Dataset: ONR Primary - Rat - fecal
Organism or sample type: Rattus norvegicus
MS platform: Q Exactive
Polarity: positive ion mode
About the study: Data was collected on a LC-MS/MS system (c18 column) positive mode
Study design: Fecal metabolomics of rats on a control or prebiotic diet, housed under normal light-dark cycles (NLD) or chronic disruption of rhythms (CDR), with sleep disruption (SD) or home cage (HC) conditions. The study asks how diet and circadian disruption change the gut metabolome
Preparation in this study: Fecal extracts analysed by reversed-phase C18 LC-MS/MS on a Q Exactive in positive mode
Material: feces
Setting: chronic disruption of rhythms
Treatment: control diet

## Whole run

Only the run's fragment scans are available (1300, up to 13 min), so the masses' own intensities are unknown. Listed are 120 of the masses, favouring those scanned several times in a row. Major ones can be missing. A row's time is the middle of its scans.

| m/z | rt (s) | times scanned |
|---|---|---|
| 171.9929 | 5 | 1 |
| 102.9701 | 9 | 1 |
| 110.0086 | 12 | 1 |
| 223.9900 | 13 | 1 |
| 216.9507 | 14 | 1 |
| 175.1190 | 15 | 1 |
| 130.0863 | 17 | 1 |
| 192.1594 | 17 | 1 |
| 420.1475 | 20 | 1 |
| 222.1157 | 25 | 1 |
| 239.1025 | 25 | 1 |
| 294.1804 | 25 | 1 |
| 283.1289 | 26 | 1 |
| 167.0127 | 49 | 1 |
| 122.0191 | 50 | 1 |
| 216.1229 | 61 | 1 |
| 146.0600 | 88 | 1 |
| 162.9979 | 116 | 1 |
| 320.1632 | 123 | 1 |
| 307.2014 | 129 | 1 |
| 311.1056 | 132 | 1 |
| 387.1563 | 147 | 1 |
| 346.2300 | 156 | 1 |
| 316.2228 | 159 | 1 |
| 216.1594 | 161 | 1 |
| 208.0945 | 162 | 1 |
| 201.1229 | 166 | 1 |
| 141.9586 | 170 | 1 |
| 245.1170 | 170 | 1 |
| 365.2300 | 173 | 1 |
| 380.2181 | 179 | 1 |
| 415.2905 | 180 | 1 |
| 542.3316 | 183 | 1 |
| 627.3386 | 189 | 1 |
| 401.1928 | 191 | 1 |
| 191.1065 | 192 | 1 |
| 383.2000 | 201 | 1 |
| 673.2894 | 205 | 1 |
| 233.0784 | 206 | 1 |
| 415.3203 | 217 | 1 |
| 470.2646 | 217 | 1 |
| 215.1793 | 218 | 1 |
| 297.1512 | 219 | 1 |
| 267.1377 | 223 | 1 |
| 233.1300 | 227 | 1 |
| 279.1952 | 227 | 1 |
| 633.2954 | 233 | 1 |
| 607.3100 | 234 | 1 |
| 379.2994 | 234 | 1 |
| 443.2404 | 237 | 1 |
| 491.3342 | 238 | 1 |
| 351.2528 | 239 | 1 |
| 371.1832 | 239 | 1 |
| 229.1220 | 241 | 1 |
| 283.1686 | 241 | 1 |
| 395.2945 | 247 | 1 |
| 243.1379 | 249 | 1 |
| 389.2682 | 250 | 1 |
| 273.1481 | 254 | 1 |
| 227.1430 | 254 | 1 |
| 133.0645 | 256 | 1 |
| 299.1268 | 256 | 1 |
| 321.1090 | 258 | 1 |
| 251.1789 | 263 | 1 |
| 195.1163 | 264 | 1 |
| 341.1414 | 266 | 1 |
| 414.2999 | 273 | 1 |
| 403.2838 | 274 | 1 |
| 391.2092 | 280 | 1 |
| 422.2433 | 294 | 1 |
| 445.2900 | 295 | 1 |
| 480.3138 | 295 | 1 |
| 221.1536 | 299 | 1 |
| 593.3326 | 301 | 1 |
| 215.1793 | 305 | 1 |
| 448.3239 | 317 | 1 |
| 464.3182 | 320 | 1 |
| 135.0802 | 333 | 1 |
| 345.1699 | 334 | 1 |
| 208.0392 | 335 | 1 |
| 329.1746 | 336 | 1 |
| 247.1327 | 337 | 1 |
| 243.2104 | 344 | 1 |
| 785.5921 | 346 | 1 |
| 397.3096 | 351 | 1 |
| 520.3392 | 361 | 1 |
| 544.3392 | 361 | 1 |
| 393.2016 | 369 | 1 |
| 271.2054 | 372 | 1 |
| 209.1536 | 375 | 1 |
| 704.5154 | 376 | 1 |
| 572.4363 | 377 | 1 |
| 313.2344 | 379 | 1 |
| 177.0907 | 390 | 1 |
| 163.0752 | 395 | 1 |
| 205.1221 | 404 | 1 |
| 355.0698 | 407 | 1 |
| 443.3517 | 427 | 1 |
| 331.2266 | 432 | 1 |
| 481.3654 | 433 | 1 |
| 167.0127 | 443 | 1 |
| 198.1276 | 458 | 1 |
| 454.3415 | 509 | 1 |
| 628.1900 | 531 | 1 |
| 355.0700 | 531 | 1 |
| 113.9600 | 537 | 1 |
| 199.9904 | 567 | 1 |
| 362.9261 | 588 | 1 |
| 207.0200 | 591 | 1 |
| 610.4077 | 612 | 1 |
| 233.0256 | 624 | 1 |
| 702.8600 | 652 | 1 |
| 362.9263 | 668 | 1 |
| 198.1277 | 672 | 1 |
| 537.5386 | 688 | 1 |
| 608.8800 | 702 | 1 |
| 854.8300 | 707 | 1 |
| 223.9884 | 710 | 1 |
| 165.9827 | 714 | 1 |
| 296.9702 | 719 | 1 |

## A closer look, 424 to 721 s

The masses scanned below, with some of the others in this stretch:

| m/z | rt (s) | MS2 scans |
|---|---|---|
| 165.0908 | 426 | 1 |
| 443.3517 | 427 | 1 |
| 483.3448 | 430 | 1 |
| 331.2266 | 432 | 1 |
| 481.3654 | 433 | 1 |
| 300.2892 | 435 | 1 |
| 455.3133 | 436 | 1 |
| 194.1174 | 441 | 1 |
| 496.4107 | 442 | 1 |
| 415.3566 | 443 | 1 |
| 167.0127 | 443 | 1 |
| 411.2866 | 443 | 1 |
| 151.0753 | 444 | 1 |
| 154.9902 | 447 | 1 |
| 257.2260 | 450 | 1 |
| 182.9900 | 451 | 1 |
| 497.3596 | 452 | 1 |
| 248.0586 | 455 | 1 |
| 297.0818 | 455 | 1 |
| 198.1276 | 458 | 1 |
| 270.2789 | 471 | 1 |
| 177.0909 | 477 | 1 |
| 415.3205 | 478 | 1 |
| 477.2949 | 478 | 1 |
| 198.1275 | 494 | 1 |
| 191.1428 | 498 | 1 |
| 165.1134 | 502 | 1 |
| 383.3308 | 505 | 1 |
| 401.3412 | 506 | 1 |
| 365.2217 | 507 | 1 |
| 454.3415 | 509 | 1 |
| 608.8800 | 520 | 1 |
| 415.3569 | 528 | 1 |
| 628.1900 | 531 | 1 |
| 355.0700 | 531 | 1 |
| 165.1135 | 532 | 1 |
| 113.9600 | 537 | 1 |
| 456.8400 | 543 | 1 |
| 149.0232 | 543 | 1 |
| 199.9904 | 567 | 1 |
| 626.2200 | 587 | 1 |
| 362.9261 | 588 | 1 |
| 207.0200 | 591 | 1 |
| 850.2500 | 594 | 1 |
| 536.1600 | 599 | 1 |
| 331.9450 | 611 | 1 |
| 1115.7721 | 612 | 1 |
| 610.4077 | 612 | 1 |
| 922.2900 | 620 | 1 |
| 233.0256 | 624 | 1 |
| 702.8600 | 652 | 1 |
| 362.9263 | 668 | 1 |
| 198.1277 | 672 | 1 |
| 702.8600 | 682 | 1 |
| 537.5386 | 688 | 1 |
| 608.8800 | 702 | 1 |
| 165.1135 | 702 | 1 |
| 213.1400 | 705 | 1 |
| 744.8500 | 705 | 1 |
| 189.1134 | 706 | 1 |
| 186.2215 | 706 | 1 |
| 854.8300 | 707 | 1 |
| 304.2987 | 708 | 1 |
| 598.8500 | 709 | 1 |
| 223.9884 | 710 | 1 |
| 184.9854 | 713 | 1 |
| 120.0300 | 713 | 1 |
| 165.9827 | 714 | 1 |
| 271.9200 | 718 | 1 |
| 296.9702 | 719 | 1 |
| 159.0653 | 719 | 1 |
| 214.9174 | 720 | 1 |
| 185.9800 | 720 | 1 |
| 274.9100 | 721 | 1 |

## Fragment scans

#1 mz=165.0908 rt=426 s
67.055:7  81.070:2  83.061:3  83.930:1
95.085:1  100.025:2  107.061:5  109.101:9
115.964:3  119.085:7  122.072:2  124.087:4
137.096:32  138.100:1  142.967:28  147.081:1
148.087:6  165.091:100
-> Composition C10H13O2+; not identified further. May be an in-source fragment. (p = 0.99).
Fragment ions:
m/z 165.091 C10H13O2+ (precursor)
m/z 137.096 C9H13O+ (CO lost)
m/z 119.085 C9H11+ (CH2O2 lost)
m/z 109.101 C8H13+ (C2O2 lost)
m/z 95.085 C7H11+ (C3H2O2 lost)
m/z 81.070 C6H9+ (C4H4O2 lost)
m/z 67.055 C5H7+ (C5H6O2 lost)

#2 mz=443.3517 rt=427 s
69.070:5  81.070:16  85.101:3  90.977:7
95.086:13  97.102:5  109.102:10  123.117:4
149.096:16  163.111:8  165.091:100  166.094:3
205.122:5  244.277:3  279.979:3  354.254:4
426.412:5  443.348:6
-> Composition C29H47O3+; not identified further. (p = 1.00). Likely class: Prenol lipids.
Fragment ions:
m/z 443.348 C29H47O3+ (precursor)
m/z 205.122 C13H17O2+
m/z 165.091 C10H13O2+
m/z 163.111 C11H15O+
m/z 149.096 C10H13O+
m/z 123.117 C9H15+
m/z 109.102 C8H13+
m/z 97.102 C7H13+
m/z 95.086 C7H11+
m/z 81.070 C6H9+
m/z 69.070 C5H9+
Candidates, with the chance of each:
0.09 13'-carboxy-alpha-tocopherol, Cc1c(C)c2c(c(C)c1O)CCC(C)(CCCC(C)CCCC(C)CCCC(C)C(=O)O)O2 as [M+H-H2O]+
0.03 CC(C=O)=CCCC(C)CCCC(C)CCCC1(C)CCc2c(C)c(O)c(C)c(C)c2O1 as [M+H]+ (in silico)
0.88 other

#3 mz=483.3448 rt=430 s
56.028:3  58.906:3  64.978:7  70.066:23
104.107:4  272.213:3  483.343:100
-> Low-mass fragments fit 104.107 C5H14NO+, 70.066 C4H8N+. Possible markers: 104.107 (choline), 70.066 (proline immonium).

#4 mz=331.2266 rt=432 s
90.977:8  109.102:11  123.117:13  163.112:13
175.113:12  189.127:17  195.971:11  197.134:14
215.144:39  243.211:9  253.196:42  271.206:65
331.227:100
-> Likely formula C21H30O3 ([M+H]+, ion C21H31O3+). (p = 0.71). Likely class: Prenol lipids.
Fragment ions:
m/z 331.227 C21H31O3+ (precursor)
m/z 271.206 C19H27O+ (C2H4O2 lost)
m/z 253.196 C19H25+ (C2H6O3 lost)
m/z 243.211 C18H27+ (C3H4O3 lost)
m/z 215.144 C15H19O+
m/z 189.127 C13H17O+
m/z 175.113 C12H15O+
m/z 163.112 C11H15O+
m/z 123.117 C9H15+
m/z 109.102 C8H13+
Candidates for C21H30O3 [M+H]+, with the chance of each:
0.25 C=CC1(C)CCC2=C(C1)C(=O)CC1C(C)(C(=O)OC)CCCC21C
0.19 C=C1CC23CCC4C(C)(C(=O)OC)CCCC4(C)C2CC1C(=O)C3
0.07 C=CC1(C)CCC2=C(CCC3C(C)(C(=O)OC)CCCC23C)C1=O
0.04 15-Oxo-kaur-16-en-19-oic acid methyl ester, C=C1C(=O)C23CCC4C(C)(C(=O)OC)CCCC4(C)C2CCC1C3
0.45 other

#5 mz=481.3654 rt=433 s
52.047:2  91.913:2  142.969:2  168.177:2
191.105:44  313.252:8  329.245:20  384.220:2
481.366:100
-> Likely formula C30H50O3 ([M+Na]+, ion C30H50NaO3+). (p = 0.70).
Fragment ions:
m/z 481.366 C30H50NaO3+ (precursor)
m/z 329.245 C20H34NaO2+
m/z 313.252 C22H33O+
m/z 191.105 C10H16NaO2+

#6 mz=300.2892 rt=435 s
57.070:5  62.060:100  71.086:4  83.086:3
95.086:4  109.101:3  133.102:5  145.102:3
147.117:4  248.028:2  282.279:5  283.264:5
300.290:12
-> Level 2: Palmitoylethanolamide | C18H37NO2 | [M+H]+ | CCCCCCCCCCCCCCCC(=O)NCCO Shorthand NAE 16:0. Branching and double-bond position are not determined by this spectrum. Class: Organic acids and derivatives > Carboximidic acids and derivatives.
Fragment ions:
m/z 300.290 C18H38NO2+ (precursor)
m/z 283.264 C18H35O2+ (NH3 lost)
m/z 282.279 C18H36NO+ (H2O lost)
m/z 109.101 C8H13+
m/z 95.086 C7H11+
m/z 83.086 C6H11+
m/z 71.086 C5H11+
m/z 62.060 C2H8NO+
m/z 57.070 C4H9+

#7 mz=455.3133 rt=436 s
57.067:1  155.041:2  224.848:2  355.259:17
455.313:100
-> Tentative composition C27H44NaO4+. This scan alone may not settle the call.

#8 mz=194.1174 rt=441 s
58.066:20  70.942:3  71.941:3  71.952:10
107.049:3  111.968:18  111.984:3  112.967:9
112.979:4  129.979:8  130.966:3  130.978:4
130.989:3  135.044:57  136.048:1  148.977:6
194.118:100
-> Likely formula C11H16NO2 ([M]+, ion C11H16NO2+). (p = 0.75).
Fragment ions:
m/z 194.118 C11H16NO2+ (precursor)
m/z 135.044 C8H7O2+ (C3H9N lost)
m/z 107.049 C7H7O+ (C4H9NO lost)
m/z 58.066 C3H8N+
Candidates for C11H16NO2 [M]+, with the chance of each:
0.53 (4-carboxyphenyl)methyl-trimethylazanium, C[N+](C)(C)Cc1ccc(C(=O)O)cc1
0.47 other

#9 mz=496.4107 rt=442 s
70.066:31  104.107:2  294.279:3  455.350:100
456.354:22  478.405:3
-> Tentative composition C28H54N3O4+. This scan alone may not settle the call. Much of the strong signal is not assigned to this ion.

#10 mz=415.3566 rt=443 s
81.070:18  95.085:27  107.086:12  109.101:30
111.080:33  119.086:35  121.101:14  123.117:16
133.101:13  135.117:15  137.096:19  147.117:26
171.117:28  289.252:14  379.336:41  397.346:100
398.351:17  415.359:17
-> Likely formula C28H46O2 ([M+H]+, ion C28H47O2+). (p = 0.88). Likely class: Steroids and steroid derivatives.
Fragment ions:
m/z 415.359 C28H47O2+ (precursor)
m/z 397.346 C28H45O+ (H2O lost)
m/z 379.336 C28H43+ (2 H2O lost)
m/z 289.252 C20H33O+
m/z 171.117 C13H15+
m/z 147.117 C11H15+
m/z 137.096 C9H13O+
m/z 135.117 C10H15+
m/z 133.101 C10H13+
m/z 123.117 C9H15+
m/z 121.101 C9H13+
m/z 119.086 C9H11+
m/z 111.080 C7H11O+
m/z 109.101 C8H13+
m/z 107.086 C8H11+
m/z 95.085 C7H11+
m/z 81.070 C6H9+

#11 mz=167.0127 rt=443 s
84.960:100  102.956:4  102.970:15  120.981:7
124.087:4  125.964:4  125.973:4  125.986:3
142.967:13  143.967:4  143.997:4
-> Reads as inorganic or metal-containing ion. (p = 0.80)

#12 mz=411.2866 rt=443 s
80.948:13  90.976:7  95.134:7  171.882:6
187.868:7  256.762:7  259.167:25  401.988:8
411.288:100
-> Tentative composition C25H40NaO3+. This scan alone may not settle the call.

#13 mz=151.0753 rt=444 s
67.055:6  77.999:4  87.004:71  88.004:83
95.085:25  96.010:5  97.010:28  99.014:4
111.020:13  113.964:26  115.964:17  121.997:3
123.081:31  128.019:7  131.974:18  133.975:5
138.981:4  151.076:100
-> Composition C9H11O2+; not identified further. This scan alone may not settle the call. Much of the strong signal is not assigned to this ion.

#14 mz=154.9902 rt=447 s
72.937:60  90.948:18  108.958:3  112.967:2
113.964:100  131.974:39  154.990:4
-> Reads as inorganic or metal-containing ion. (p = 0.80)

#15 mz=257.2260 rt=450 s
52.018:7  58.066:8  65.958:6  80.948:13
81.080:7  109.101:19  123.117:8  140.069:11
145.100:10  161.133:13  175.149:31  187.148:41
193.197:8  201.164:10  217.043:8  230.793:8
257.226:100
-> Composition C19H29+; not identified further. This scan alone may not settle the call. (p = 0.98).
Fragment ions:
m/z 257.226 C19H29+ (precursor)
m/z 201.164 C15H21+ (C4H8 lost)
m/z 187.148 C14H19+ (C5H10 lost)
m/z 175.149 C13H19+ (C6H10 lost)
m/z 161.133 C12H17+ (C7H12 lost)
m/z 145.100 C11H13+
m/z 123.117 C9H15+
m/z 109.101 C8H13+
Candidates, with the chance of each:
0.06 CC12CCCC=C1CCC1C2CCC2(C)C(O)CCC12 as [M+H-H2O]+
0.04 Androstane-3,17-diol, CC12CCC3C(CCC4CC(O)CCC43C)C1CCC2O as [M+H-2H2O]+
0.90 other

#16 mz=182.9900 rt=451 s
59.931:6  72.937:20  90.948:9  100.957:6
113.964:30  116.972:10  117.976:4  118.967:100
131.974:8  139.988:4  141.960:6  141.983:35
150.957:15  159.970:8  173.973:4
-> Reads as inorganic or metal-containing ion. (p = 0.80)

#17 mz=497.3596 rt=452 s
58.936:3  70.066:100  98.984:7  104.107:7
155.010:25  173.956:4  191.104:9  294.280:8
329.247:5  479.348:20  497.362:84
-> Mass differences fit H2O to 479.348. Low-mass fragments fit 104.107 C5H14NO+, 70.066 C4H8N+. Possible markers: 70.066 (proline immonium).

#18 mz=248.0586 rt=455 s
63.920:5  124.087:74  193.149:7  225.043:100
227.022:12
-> Reads as siloxane background ion. (p = 0.95)

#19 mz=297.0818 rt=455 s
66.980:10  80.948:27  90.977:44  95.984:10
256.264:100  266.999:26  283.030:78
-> Reads as metal adduct ion. This scan alone may not settle the call. (p = 0.75)

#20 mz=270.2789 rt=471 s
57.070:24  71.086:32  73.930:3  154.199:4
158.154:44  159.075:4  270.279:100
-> Likely formula C17H35NO ([M+H]+, ion C17H36NO+). (p = 0.97).
Fragment ions:
m/z 270.279 C17H36NO+ (precursor)
m/z 158.154 C9H20NO+
m/z 71.086 C5H11+
m/z 57.070 C4H9+
Candidates for C17H35NO [M+H]+, with the chance of each:
0.28 N,N-bis(2-ethylhexyl)formamide, CCCCC(CC)CN(C=O)CC(CC)CCCC
0.06 N,N-dioctylformamide, CCCCCCCCN(C=O)CCCCCCCC
0.04 N-octylnonanamide, CCCCCCCCNC(=O)CCCCCCCC
0.62 other

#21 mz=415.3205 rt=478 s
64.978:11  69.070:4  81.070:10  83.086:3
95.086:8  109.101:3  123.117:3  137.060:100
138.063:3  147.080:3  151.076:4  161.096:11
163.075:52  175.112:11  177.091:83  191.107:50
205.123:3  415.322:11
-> Composition C27H43O3+; not identified further. (p = 0.99). Likely class: Prenol lipids.
Fragment ions:
m/z 415.322 C27H43O3+ (precursor)
m/z 191.107 C12H15O2+
m/z 177.091 C11H13O2+
m/z 175.112 C12H15O+
m/z 163.075 C10H11O2+
m/z 161.096 C11H13O+
m/z 137.060 C8H9O2+
m/z 95.086 C7H11+
m/z 81.070 C6H9+

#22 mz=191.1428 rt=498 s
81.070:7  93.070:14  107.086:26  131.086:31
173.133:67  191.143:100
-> Likely formula C13H18O ([M+H]+, ion C13H19O+). (p = 0.88).
Fragment ions:
m/z 191.143 C13H19O+ (precursor)
m/z 173.133 C13H17+ (H2O lost)
m/z 131.086 C10H11+ (C3H8O lost)
m/z 107.086 C8H11+ (C5H8O lost)
m/z 93.070 C7H9+ (C6H10O lost)
m/z 81.070 C6H9+
Candidates for C13H18O [M+H]+, with the chance of each:
0.20 C=C1C=CC2C(=O)CC(C)(C)CC2C1
0.11 5a-methyl-4,4a,6,9,9a,9b-hexahydro-1H-dibenzofuran, CC12CC=CCC1C1CC=CCC1O2
0.69 other

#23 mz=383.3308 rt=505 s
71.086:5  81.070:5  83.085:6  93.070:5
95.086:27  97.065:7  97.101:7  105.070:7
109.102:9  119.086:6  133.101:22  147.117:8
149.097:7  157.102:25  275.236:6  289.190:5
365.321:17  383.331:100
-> Composition C27H43O+; not identified further. (p = 1.00). Likely class: Steroids and steroid derivatives.
Fragment ions:
m/z 383.331 C27H43O+ (precursor)
m/z 365.321 C27H41+ (H2O lost)
m/z 157.102 C12H13+
m/z 149.097 C10H13O+
m/z 147.117 C11H15+
m/z 133.101 C10H13+
m/z 119.086 C9H11+
m/z 109.102 C8H13+
m/z 105.070 C8H9+
m/z 97.101 C7H13+
m/z 97.065 C6H9O+
m/z 95.086 C7H11+
m/z 93.070 C7H9+
m/z 83.085 C6H11+
m/z 81.070 C6H9+
m/z 71.086 C5H11+

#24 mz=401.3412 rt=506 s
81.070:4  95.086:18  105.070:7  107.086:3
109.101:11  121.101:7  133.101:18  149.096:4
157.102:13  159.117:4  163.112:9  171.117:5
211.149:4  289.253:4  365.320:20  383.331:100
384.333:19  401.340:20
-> Composition C27H45O2+; not identified further. (p = 1.00). Likely class: Steroids and steroid derivatives.
Fragment ions:
m/z 401.340 C27H45O2+ (precursor)
m/z 383.331 C27H43O+ (H2O lost)
m/z 365.320 C27H41+ (2 H2O lost)
m/z 171.117 C13H15+
m/z 163.112 C11H15O+
m/z 157.102 C12H13+
m/z 133.101 C10H13+
m/z 121.101 C9H13+
m/z 109.101 C8H13+
m/z 105.070 C8H9+
m/z 95.086 C7H11+
m/z 81.070 C6H9+

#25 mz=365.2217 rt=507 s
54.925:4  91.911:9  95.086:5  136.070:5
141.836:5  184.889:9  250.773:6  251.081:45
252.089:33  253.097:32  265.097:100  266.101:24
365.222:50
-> Likely formula C23H28N2O2 ([M+H]+, ion C23H29N2O2+). (p = 0.97). Likely class: Anthracenes.
Fragment ions:
m/z 365.222 C23H29N2O2+ (precursor)
m/z 265.097 C16H13N2O2+
m/z 253.097 C15H13N2O2+
m/z 252.089 C15H12N2O2+•
m/z 251.081 C15H11N2O2+
m/z 95.086 C7H11+
Candidates for C23H28N2O2 [M+H]+, with the chance of each:
0.47 1-(methylamino)-4-(octylamino)anthracene-9,10-dione, CCCCCCCCNc1ccc(NC)c2c1C(=O)c1ccccc1C2=O
0.18 1-(2-ethylhexylamino)-4-(methylamino)anthracene-9,10-dione, CCCCC(CC)CNc1ccc(NC)c2c1C(=O)c1ccccc1C2=O
0.35 other

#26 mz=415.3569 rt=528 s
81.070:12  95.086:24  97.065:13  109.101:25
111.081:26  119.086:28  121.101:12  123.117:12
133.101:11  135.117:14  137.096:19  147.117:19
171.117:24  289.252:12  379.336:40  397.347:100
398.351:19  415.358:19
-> Likely formula C28H46O2 ([M+H]+, ion C28H47O2+). (p = 0.88). Likely class: Steroids and steroid derivatives.
Fragment ions:
m/z 415.358 C28H47O2+ (precursor)
m/z 397.347 C28H45O+ (H2O lost)
m/z 379.336 C28H43+ (2 H2O lost)
m/z 289.252 C20H33O+
m/z 171.117 C13H15+
m/z 147.117 C11H15+
m/z 137.096 C9H13O+
m/z 135.117 C10H15+
m/z 133.101 C10H13+
m/z 123.117 C9H15+
m/z 121.101 C9H13+
m/z 119.086 C9H11+
m/z 111.081 C7H11O+
m/z 109.101 C8H13+
m/z 97.065 C6H9O+
m/z 95.086 C7H11+
m/z 81.070 C6H9+

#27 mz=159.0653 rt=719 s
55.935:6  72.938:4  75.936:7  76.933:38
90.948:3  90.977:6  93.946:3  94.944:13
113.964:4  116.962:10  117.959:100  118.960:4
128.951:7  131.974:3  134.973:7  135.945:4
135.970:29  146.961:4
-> Reads as inorganic or metal-containing ion. (p = 0.80)

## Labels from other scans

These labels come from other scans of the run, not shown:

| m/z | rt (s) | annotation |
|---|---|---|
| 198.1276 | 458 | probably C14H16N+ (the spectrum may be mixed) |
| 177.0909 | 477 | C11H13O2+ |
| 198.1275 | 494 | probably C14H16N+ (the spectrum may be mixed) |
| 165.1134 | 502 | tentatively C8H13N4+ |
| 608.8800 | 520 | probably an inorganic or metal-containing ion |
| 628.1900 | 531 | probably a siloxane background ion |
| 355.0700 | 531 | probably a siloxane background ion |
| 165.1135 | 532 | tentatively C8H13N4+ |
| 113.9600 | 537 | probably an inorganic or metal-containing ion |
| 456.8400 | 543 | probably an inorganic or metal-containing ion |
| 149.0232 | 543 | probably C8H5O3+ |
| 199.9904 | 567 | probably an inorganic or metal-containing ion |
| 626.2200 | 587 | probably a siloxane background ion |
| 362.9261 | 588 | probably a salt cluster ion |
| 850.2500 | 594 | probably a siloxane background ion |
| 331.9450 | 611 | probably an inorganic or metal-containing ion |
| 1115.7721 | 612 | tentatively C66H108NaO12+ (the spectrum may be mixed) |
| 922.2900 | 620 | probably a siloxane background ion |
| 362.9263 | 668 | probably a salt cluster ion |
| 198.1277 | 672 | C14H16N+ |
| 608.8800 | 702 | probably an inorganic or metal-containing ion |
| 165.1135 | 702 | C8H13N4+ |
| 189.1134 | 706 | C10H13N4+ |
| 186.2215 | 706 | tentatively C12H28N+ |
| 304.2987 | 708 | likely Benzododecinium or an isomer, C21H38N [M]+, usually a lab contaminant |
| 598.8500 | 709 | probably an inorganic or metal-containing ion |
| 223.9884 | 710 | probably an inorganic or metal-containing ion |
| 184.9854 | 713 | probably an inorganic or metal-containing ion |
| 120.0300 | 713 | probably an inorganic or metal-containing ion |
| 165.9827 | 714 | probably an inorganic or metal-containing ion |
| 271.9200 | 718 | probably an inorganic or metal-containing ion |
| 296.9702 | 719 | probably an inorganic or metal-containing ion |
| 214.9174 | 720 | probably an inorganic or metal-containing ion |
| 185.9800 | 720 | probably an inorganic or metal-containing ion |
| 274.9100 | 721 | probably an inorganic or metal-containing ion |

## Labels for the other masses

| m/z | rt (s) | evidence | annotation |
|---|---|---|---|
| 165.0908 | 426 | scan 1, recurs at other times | C10H13O2+ (perhaps background, or a peak's tail) |
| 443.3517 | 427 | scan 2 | C29H47O3+ |
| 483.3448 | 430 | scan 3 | unknown |
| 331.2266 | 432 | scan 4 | probably C21H30O3 [M+H]+ |
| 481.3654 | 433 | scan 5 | probably C30H50O3 [M+Na]+ |
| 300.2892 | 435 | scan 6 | putatively Palmitoylethanolamide or an isomer, C18H37NO2 [M+H]+ |
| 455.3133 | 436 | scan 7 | tentatively C27H44NaO4+ |
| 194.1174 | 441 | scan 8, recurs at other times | probably C11H16NO2 [M]+ (perhaps background, or a peak's tail) |
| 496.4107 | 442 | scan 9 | tentatively C28H54N3O4+ (the spectrum may be mixed) |
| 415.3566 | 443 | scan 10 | probably C28H46O2 [M+H]+ |
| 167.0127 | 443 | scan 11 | probably an inorganic or metal-containing ion |
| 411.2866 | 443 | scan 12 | tentatively C25H40NaO3+ |
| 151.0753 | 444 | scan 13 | probably C9H11O2+ (the spectrum may be mixed) |
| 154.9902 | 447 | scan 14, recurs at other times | probably an inorganic or metal-containing ion (perhaps background, or a peak's tail) |
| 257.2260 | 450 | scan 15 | probably C19H29+ |
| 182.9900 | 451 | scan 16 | probably an inorganic or metal-containing ion |
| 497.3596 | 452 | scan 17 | unknown |
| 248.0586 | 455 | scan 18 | probably a siloxane background ion |
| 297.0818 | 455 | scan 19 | probably a metal adduct ion |
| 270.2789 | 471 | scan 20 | probably C17H35NO [M+H]+ |
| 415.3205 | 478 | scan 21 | C27H43O3+ |
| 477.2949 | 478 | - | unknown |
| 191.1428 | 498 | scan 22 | probably C13H18O [M+H]+ |
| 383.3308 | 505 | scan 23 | C27H43O+ |
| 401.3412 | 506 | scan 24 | C27H45O2+ |
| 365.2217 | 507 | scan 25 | probably C23H28N2O2 [M+H]+ |
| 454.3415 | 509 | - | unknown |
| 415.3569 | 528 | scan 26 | probably C28H46O2 [M+H]+ |
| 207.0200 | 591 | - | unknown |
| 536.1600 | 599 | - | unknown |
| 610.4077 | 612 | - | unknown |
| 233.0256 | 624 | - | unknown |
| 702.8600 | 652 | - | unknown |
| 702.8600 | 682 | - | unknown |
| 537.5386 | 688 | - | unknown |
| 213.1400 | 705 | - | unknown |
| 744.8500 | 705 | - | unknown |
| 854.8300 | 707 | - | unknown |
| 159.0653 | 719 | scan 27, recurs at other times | probably an inorganic or metal-containing ion (perhaps background, or a peak's tail) |